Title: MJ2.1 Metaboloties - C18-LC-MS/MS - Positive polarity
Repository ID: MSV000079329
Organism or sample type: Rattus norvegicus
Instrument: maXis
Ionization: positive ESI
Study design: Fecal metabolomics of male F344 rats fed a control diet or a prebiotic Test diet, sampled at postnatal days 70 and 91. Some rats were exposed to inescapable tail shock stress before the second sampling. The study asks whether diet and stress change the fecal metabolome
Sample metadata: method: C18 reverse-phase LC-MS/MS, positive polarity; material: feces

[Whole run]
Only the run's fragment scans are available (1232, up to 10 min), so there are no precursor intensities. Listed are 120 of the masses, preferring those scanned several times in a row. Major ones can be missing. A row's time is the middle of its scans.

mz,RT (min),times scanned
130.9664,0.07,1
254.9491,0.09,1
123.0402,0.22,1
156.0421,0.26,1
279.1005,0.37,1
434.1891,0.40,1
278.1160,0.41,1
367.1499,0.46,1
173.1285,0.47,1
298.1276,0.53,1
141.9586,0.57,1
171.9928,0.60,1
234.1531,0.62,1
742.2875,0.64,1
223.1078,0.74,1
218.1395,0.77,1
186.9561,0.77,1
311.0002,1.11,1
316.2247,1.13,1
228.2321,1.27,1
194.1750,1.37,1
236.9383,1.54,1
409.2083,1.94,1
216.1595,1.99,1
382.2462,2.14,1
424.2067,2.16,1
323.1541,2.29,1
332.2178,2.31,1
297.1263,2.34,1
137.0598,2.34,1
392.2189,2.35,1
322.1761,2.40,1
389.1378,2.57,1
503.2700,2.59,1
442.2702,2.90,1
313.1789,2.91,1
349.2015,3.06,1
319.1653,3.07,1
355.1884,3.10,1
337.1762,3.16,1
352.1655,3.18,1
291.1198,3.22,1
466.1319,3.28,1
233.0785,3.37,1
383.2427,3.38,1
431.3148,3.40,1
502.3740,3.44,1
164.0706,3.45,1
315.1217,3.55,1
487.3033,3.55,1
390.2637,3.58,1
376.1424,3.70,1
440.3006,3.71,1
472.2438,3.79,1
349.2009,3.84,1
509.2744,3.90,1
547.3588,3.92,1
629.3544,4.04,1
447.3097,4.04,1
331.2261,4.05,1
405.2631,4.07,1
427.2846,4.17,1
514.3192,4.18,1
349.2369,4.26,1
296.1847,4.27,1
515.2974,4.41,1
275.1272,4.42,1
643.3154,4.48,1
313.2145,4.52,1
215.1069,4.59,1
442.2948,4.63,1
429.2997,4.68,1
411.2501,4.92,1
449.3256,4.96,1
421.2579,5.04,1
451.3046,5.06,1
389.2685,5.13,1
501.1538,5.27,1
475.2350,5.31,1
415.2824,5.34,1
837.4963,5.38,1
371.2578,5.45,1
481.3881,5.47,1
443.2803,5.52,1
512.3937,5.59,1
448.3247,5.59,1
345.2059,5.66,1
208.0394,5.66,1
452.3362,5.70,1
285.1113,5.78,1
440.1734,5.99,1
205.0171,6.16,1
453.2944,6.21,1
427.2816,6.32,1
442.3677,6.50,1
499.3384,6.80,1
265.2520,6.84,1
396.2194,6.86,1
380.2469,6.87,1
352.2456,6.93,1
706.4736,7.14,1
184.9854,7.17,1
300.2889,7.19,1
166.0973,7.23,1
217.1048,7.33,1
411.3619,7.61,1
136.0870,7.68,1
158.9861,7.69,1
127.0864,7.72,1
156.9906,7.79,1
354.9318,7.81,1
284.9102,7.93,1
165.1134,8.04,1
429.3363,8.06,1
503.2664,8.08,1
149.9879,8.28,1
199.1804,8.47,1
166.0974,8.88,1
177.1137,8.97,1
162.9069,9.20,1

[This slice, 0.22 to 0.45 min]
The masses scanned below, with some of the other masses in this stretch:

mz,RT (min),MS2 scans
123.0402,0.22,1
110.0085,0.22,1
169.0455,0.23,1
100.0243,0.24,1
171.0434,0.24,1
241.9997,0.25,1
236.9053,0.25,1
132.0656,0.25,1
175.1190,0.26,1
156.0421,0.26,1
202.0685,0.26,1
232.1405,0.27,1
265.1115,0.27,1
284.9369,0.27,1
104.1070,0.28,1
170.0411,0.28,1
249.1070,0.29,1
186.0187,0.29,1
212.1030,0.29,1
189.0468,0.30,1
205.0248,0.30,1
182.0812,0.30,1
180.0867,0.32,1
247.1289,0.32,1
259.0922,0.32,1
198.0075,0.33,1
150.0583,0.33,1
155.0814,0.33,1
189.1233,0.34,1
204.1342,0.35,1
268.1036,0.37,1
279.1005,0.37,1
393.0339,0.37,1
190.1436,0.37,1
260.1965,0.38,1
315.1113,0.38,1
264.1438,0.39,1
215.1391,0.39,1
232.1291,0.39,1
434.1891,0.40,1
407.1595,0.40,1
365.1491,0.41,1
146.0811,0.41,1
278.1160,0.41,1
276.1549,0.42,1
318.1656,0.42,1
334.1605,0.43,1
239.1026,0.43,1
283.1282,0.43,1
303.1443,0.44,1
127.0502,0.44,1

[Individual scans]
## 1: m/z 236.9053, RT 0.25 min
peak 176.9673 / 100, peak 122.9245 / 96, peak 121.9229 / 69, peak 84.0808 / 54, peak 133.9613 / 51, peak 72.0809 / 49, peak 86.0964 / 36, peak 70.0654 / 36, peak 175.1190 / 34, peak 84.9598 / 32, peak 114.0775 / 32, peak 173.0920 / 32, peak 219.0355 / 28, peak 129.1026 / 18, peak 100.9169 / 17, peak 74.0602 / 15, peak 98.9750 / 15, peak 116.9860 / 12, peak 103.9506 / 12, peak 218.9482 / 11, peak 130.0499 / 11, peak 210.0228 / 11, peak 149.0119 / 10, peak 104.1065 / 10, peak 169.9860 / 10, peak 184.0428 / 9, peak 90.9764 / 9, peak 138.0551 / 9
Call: No annotation.

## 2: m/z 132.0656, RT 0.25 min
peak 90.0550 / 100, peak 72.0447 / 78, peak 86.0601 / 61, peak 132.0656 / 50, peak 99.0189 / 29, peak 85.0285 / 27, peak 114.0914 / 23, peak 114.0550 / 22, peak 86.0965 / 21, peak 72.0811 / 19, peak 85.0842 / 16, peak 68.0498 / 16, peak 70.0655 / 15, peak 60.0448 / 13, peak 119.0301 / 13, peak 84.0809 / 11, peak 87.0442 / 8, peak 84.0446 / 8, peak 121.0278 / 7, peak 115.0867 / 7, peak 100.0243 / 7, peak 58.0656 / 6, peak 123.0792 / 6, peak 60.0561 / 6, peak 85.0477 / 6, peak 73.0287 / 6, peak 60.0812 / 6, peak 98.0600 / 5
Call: Neutral losses: H2O to 114.0550, C2H2O to 90.0550, CH2O2 to 86.0601, C2H4O2 to 72.0447. C5H10NO3+; most likely C5H9NO3 as [M+H]+. No structure assigned. Confidence 0.71.
Ranked candidates for C5H9NO3 [M+H]+:
N-Acetyl-beta-alanine, CC(=O)NCCC(=O)O: 20%
N-acetylalanine, CC(=O)NC(C)C(=O)O: 4%
not listed: 76%

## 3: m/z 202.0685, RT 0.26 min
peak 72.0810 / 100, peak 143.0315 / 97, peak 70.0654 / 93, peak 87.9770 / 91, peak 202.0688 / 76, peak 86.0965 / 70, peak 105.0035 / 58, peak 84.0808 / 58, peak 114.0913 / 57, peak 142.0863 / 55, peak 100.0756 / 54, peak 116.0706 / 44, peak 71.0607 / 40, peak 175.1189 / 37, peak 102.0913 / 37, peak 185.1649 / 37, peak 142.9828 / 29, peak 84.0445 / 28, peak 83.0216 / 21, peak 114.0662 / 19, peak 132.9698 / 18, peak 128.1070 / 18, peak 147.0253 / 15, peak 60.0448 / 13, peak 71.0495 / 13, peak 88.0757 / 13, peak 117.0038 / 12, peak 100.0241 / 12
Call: C6H13NNaO5+; most likely C6H13NO5 as [M+Na]+. No structure assigned. Confidence 0.92. Likely class: Organooxygen compounds. A better scan would help confirm this.

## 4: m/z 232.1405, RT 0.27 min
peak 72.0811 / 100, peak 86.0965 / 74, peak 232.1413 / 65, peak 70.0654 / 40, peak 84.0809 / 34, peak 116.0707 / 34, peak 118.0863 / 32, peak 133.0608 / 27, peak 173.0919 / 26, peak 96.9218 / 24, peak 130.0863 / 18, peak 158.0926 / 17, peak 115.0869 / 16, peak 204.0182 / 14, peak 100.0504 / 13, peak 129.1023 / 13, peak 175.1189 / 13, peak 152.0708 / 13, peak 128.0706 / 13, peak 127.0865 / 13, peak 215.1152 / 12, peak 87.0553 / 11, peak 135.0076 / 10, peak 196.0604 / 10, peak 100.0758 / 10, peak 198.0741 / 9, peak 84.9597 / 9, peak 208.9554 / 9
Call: Neutral losses: NH3 to 215.1152. C8H18N5O3+; most likely C8H17N5O3 as [M+H]+. No structure assigned. Confidence 0.86.
Ranked candidates for C8H17N5O3 [M+H]+:
Gly-Arg, N=C(N)NCCCC(NC(=O)CN)C(=O)O: 33%
Arginylglycine, N=C(N)NCCCC(N)C(=O)NCC(=O)O: 7%
not listed: 60%

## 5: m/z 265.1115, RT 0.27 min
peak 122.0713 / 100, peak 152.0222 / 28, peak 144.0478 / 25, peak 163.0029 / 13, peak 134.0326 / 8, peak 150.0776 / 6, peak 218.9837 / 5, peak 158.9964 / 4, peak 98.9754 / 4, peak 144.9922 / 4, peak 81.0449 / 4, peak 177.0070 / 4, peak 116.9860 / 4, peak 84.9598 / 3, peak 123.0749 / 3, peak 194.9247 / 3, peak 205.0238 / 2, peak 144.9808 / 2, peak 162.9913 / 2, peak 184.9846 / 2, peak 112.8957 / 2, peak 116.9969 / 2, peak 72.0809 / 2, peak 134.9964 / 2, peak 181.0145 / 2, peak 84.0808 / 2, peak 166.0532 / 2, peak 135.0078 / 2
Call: Assigned product ions: 144.0478 C6H10NOS+, 122.0713 C6H8N3+. The ion is C12H17N4OS+. Confidence 0.99.

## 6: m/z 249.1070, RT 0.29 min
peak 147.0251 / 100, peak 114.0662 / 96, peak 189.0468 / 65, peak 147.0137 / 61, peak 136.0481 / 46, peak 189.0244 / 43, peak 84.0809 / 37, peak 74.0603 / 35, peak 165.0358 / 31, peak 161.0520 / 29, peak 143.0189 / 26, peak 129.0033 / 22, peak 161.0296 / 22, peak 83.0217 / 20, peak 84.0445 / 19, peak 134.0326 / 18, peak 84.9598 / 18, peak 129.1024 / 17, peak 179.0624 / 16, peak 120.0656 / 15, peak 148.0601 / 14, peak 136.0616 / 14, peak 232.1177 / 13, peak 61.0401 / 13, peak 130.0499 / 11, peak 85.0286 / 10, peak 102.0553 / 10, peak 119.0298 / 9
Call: Neutral losses: C5H7NO3 to 120.0656. Small ions: 129.1024 C6H13N2O+, 114.0662 C4H8N3O+, 84.0809 C5H10N+, 84.0445 C4H6NO+, 74.0603 C3H8NO+.

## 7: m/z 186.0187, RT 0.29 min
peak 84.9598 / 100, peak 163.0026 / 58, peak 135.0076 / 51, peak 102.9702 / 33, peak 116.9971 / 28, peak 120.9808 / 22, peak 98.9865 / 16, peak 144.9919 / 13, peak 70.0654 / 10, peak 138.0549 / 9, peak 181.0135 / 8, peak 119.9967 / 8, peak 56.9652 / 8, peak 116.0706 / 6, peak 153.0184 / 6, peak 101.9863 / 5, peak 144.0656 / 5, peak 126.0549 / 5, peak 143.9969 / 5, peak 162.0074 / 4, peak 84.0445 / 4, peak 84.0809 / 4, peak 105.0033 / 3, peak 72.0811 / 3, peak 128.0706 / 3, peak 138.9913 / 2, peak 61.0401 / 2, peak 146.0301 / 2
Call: Unknown.

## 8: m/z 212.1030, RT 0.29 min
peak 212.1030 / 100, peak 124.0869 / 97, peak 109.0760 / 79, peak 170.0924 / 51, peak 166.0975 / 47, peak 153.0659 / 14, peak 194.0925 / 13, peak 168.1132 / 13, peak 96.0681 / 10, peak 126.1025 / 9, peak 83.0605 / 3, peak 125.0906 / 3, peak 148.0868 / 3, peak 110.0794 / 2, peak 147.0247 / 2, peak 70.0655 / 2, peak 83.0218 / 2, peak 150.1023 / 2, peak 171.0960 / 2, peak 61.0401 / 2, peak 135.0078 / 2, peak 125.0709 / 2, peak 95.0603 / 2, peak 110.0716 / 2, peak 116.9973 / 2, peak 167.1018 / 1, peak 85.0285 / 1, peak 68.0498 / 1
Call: Formula C9H13N3O3, ion [M+H]+. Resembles N-Acetyl-3-methylhistidine (Cn1cncc1CC(NC(C)=O)C(=O)O) but not peak for peak; possibly an isomer.

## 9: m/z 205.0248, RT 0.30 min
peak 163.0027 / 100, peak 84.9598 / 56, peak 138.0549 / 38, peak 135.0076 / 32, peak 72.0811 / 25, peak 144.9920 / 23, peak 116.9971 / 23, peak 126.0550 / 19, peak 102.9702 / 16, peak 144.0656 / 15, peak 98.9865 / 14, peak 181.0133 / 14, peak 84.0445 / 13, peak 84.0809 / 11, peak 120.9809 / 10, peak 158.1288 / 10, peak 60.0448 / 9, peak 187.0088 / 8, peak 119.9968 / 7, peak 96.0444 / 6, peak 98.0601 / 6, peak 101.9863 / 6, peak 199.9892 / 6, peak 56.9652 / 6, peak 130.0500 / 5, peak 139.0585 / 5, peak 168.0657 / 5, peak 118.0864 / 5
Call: Reads as calcium adduct ion (CaC3H9N4O4+). Confidence 0.82.

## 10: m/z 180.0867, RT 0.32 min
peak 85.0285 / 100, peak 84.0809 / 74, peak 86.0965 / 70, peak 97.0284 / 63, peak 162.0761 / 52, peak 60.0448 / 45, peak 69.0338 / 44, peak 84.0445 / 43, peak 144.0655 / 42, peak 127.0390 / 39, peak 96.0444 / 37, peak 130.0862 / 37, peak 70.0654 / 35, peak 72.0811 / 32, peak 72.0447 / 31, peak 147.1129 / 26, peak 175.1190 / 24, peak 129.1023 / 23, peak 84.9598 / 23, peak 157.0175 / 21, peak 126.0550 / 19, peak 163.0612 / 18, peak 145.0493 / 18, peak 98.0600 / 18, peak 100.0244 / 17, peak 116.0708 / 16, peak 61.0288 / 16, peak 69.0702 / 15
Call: Appears at about the same time as scan 3, and the two masses fit one molecule, C6H13NO5, as [M+Na]+ there and [M+H]+ here. Neutral losses: NH3 to 163.0612, H2O to 162.0761, 2 H2O to 144.0655, 3 H2O to 126.0550. Assigned product ions: 162.0761 C6H12NO4+, 97.0284 C5H5O2+, 85.0285 C4H5O2+, 84.0809 C5H10N+. [M+H]+ of C6H13NO5; probably Glucosamine, NC1C(O)OC(CO)C(O)C1O or a near isomer. Confidence 0.82.
Ranked candidates for C6H13NO5 [M+H]+:
Glucosamine, NC1C(O)OC(CO)C(O)C1O: 48%
2-amino-6-(hydroxymethyl)oxane-3,4,5-triol, NC1OC(CO)C(O)C(O)C1O: 15%
3-amino-3-deoxy-glucopyranose, NC1C(O)C(O)OC(CO)C1O: 14%
2-amino-5-[(1R)-1,2-dihydroxyethyl]oxolane-3,4-diol, NC1OC(C(O)CO)C(O)C1O: 3%
not listed: 20%

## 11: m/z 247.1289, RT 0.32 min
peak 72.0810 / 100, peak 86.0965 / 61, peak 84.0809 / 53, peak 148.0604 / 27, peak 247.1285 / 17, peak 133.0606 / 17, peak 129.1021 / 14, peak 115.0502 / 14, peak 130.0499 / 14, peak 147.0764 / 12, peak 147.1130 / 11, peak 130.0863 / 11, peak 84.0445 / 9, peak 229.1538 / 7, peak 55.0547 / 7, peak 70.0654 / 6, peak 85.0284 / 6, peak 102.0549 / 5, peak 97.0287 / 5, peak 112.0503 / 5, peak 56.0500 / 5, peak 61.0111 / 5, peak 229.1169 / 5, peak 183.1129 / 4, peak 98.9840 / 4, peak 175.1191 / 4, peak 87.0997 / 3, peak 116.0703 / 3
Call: C10H19N2O5+; most likely C10H18N2O5 as [M+H]+. No structure assigned. Confidence 0.97.

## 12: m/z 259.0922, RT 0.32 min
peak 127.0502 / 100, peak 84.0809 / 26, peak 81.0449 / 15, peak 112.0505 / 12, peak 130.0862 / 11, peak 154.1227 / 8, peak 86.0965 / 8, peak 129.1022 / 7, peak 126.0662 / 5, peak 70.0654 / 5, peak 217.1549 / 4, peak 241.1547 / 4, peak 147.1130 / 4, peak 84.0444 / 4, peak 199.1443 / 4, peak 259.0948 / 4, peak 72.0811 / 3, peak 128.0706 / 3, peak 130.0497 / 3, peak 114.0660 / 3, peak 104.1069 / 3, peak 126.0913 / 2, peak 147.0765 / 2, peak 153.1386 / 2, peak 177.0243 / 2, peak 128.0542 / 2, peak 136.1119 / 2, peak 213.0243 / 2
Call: Neutral losses: C5H8O4 to 127.0502. Assigned product ions: 130.0862 C6H12NO2+, 127.0502 C5H7N2O2+, 84.0809 C5H10N+, 81.0449 C4H5N2+. [M+H]+ of C10H14N2O6; a weak lead is 5-Methyluridine, Cc1cn(C2OC(CO)C(O)C2O)c(=O)[nH]c1=O or something close to it. Confidence 0.66. Likely class: Pyrimidine nucleosides.
Ranked candidates for C10H14N2O6 [M+H]+:
5-Methyluridine, Cc1cn(C2OC(CO)C(O)C2O)c(=O)[nH]c1=O: 44%
not listed: 56%

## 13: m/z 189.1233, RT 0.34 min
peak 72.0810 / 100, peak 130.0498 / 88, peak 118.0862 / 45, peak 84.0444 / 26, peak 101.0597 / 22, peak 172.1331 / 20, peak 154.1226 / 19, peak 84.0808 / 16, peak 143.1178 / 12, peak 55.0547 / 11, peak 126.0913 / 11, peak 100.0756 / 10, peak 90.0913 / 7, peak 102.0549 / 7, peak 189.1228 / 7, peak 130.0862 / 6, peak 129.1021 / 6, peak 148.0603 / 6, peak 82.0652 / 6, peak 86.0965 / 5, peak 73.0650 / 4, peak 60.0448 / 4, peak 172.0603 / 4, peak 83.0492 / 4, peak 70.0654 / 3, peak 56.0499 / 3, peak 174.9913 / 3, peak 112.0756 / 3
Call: Fragments: 130.0498 C5H8NO3+, 118.0862 C5H12NO2+, 72.0810 C4H10N+. The ion is C8H17N2O3+. May be an in-source fragment. Confidence 1.00.

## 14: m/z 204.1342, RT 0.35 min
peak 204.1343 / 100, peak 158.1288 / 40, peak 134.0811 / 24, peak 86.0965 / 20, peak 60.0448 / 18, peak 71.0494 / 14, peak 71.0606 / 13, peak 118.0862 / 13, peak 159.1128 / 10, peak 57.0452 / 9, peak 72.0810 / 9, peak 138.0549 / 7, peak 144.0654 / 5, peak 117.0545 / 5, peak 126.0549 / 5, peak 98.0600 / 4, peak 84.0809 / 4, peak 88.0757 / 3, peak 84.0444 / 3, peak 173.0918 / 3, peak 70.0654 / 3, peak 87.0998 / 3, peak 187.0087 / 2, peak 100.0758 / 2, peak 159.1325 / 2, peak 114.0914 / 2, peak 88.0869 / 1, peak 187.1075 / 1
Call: C8H18N3O3+; most likely C8H17N3O3 as [M+H]+. No structure assigned. Confidence 0.96.
Ranked candidates for C8H17N3O3 [M+H]+:
CN=C(NC)NCCCC(O)C(=O)O (in silico): 20%
not listed: 80%

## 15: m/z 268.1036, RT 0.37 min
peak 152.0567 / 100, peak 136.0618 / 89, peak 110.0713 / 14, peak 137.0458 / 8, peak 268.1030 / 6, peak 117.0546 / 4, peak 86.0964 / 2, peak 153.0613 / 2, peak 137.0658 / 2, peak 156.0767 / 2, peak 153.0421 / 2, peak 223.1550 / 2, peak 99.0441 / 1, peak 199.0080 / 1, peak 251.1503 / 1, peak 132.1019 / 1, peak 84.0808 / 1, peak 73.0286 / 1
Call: C10H14N5O4+; most likely C10H13N5O4 as [M+H]+. No structure assigned. Confidence 0.98. Likely class: Purine nucleosides.
Ranked candidates for C10H13N5O4 [M+H]+:
2'-Deoxyguanosine, N=c1nc(O)c2ncn(C3CC(O)C(CO)O3)c2[nH]1: 14%
not listed: 86%

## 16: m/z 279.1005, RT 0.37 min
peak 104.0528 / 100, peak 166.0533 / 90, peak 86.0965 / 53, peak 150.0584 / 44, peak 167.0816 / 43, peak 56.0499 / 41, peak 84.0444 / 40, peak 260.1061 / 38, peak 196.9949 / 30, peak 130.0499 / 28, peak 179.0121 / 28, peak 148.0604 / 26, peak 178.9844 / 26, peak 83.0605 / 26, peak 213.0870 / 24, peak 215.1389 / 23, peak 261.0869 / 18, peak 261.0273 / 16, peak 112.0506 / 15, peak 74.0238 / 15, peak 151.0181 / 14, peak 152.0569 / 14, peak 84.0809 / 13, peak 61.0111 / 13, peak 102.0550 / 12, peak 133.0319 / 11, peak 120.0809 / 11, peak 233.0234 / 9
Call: C10H19N2O5S+; most likely C10H18N2O5S as [M+H]+. No structure assigned. Confidence 0.96.

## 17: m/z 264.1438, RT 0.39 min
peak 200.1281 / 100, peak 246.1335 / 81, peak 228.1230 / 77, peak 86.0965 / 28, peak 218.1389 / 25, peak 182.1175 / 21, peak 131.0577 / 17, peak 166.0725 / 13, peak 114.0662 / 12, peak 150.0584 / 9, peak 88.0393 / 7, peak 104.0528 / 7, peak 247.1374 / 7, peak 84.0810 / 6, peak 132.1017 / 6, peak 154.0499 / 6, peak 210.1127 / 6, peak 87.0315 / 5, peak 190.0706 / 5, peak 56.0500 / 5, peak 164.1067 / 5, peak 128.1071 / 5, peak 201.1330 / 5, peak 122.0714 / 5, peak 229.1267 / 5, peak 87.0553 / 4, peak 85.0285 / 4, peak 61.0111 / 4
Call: Assigned ions: 246.1335 C11H20NO5+, 228.1230 C11H18NO4+, 200.1281 C10H18NO3+, 86.0965 C5H12N+. C11H22NO6+; most likely C11H21NO6 as [M+H]+. No structure assigned. Confidence 0.97. Likely class: Carboxylic acids and derivatives.
Ranked candidates for C11H21NO6 [M+H]+:
CC(C)CC(NCC(=O)C(O)C(O)CO)C(=O)O: 19%
CC(C)CC(NCC1(O)OCC(O)C1O)C(=O)O (in silico): 6%
not listed: 75%

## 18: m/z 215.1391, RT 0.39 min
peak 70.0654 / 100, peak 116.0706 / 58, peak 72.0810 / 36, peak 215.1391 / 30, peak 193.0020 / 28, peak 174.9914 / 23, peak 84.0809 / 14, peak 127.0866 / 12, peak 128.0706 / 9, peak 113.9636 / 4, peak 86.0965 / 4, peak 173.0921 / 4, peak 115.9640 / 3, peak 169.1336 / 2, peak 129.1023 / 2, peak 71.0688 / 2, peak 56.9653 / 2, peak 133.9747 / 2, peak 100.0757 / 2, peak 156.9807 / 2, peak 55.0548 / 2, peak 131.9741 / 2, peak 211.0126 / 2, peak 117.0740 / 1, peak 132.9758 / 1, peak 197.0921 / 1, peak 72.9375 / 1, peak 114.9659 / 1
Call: Fragments: 116.0706 C5H10NO2+, 72.0810 C4H10N+, 70.0654 C4H8N+. The ion is C10H19N2O3+. Confidence 1.00.

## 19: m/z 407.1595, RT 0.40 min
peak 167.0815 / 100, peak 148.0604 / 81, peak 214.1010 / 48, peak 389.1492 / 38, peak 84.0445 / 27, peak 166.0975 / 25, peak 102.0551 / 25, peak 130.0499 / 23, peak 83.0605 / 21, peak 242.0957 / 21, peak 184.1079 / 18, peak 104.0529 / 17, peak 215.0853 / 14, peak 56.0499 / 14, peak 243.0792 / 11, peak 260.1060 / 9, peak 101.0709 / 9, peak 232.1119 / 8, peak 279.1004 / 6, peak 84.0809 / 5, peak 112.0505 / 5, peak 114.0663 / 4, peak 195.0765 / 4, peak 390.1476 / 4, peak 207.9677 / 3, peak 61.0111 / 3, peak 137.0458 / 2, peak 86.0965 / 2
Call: C15H27N4O7S+; most likely C15H26N4O7S as [M+H]+. No structure assigned. Confidence 0.99.
Ranked candidates for C15H26N4O7S [M+H]+:
Gln-Met-Glu, CSCCC(NC(=O)C(N)CCC(N)=O)C(=O)NC(CCC(=O)O)C(=O)O: 47%
not listed: 53%

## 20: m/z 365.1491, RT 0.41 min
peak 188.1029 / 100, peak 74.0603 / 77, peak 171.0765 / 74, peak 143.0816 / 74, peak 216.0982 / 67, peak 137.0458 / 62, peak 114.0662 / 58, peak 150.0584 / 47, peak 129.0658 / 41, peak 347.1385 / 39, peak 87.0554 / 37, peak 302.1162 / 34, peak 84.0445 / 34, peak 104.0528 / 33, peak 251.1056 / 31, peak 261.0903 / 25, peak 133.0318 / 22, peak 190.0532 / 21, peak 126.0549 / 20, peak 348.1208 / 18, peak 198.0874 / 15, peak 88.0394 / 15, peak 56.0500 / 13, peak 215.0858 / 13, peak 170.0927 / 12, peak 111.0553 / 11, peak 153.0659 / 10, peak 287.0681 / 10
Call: C13H25N4O6S+; most likely C13H24N4O6S as [M+H]+. No structure assigned. Confidence 0.98. Likely class: Polypeptides.
Ranked candidates for C13H24N4O6S [M+H]+:
Asn-Thr-Met, CSCCC(NC(=O)C(NC(=O)C(N)CC(N)=O)C(C)O)C(=O)O: 48%
not listed: 52%

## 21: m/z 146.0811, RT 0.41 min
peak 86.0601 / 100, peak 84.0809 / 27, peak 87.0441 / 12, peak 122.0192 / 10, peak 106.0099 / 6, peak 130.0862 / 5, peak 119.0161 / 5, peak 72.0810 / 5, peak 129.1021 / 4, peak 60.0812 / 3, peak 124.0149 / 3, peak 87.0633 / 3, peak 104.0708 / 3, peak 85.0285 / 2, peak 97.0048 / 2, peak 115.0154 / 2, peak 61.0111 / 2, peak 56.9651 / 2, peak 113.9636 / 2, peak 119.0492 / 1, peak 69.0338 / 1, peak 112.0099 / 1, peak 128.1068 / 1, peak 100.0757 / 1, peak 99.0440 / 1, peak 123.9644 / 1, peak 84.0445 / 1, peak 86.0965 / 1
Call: Assigned ions: 87.0441 C4H7O2+, 86.0601 C4H8NO+, 84.0809 C5H10N+, 72.0810 C4H10N+. C6H12NO3+; most likely C6H11NO3 as [M+H]+. No structure assigned. Confidence 0.84.

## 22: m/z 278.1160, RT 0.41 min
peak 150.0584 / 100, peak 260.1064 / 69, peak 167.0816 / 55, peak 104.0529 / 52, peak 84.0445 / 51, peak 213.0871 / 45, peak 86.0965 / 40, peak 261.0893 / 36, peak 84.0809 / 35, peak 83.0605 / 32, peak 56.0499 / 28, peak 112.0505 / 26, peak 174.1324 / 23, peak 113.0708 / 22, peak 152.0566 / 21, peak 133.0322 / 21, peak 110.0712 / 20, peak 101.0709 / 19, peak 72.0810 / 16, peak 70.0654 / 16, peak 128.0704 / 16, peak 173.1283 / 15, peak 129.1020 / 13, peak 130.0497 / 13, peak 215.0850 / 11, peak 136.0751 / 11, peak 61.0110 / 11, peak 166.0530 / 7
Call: C10H20N3O4S+; most likely C10H19N3O4S as [M+H]+. No structure assigned. Confidence 0.96. Likely class: Carboxylic acids and derivatives.
Ranked candidates for C10H19N3O4S [M+H]+:
Gln-Met, CSCCC(NC(=O)C(N)CCC(N)=O)C(=O)O: 23%
not listed: 77%

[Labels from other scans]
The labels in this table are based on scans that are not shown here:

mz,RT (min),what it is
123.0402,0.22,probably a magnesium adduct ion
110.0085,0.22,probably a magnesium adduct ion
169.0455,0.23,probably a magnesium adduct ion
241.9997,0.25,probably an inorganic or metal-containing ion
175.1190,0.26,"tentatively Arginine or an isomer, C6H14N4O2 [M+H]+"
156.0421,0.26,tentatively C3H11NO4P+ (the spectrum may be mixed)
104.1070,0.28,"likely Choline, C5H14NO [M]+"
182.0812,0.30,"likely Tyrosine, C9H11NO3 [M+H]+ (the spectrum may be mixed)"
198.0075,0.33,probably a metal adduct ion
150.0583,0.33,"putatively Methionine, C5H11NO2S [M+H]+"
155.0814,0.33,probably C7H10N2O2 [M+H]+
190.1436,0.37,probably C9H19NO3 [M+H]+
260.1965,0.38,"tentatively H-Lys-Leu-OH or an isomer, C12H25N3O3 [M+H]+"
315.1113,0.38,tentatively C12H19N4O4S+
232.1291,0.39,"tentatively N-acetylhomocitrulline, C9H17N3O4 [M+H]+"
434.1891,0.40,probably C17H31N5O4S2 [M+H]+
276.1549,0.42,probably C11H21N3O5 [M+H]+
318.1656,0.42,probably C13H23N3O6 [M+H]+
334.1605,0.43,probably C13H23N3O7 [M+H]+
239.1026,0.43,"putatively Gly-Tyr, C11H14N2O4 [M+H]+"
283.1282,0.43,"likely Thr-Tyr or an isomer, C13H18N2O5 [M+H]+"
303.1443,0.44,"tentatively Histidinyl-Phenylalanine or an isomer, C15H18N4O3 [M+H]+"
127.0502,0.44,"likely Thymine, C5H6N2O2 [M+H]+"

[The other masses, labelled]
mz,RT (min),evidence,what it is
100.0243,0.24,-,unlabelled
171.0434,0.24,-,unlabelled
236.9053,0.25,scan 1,unlabelled
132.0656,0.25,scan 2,probably C5H9NO3 [M+H]+
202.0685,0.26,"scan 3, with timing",probably [M+Na]+ of the molecule that gives 180.0867 (likely Glucosamine or an isomer)
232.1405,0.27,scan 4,probably C8H17N5O3 [M+H]+
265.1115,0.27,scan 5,C12H17N4OS+
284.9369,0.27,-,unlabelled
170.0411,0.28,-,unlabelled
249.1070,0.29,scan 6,unlabelled
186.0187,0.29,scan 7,unlabelled
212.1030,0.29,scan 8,"tentatively N-Acetyl-3-methylhistidine or an isomer, C9H13N3O3 [M+H]+"
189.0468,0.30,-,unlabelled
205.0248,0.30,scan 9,probably a calcium adduct ion
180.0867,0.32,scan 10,"likely Glucosamine or an isomer, C6H13NO5 [M+H]+"
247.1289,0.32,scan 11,probably C10H18N2O5 [M+H]+
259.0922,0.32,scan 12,"tentatively 5-Methyluridine or an isomer, C10H14N2O6 [M+H]+"
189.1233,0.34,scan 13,C8H17N2O3+
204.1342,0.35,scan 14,probably C8H17N3O3 [M+H]+
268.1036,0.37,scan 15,probably C10H13N5O4 [M+H]+
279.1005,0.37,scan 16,probably C10H18N2O5S [M+H]+
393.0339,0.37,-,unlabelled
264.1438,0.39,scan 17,probably C11H21NO6 [M+H]+
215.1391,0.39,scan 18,C10H19N2O3+
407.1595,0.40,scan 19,probably C15H26N4O7S [M+H]+
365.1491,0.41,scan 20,probably C13H24N4O6S [M+H]+
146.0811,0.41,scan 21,probably C6H11NO3 [M+H]+
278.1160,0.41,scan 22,probably C10H19N3O4S [M+H]+

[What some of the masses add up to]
- At 0.32 min, 2 masses probably come from one molecule, likely Glucosamine or an isomer (C6H13NO5): 180.0867 [M+H]+ and 202.0685 [M+Na]+.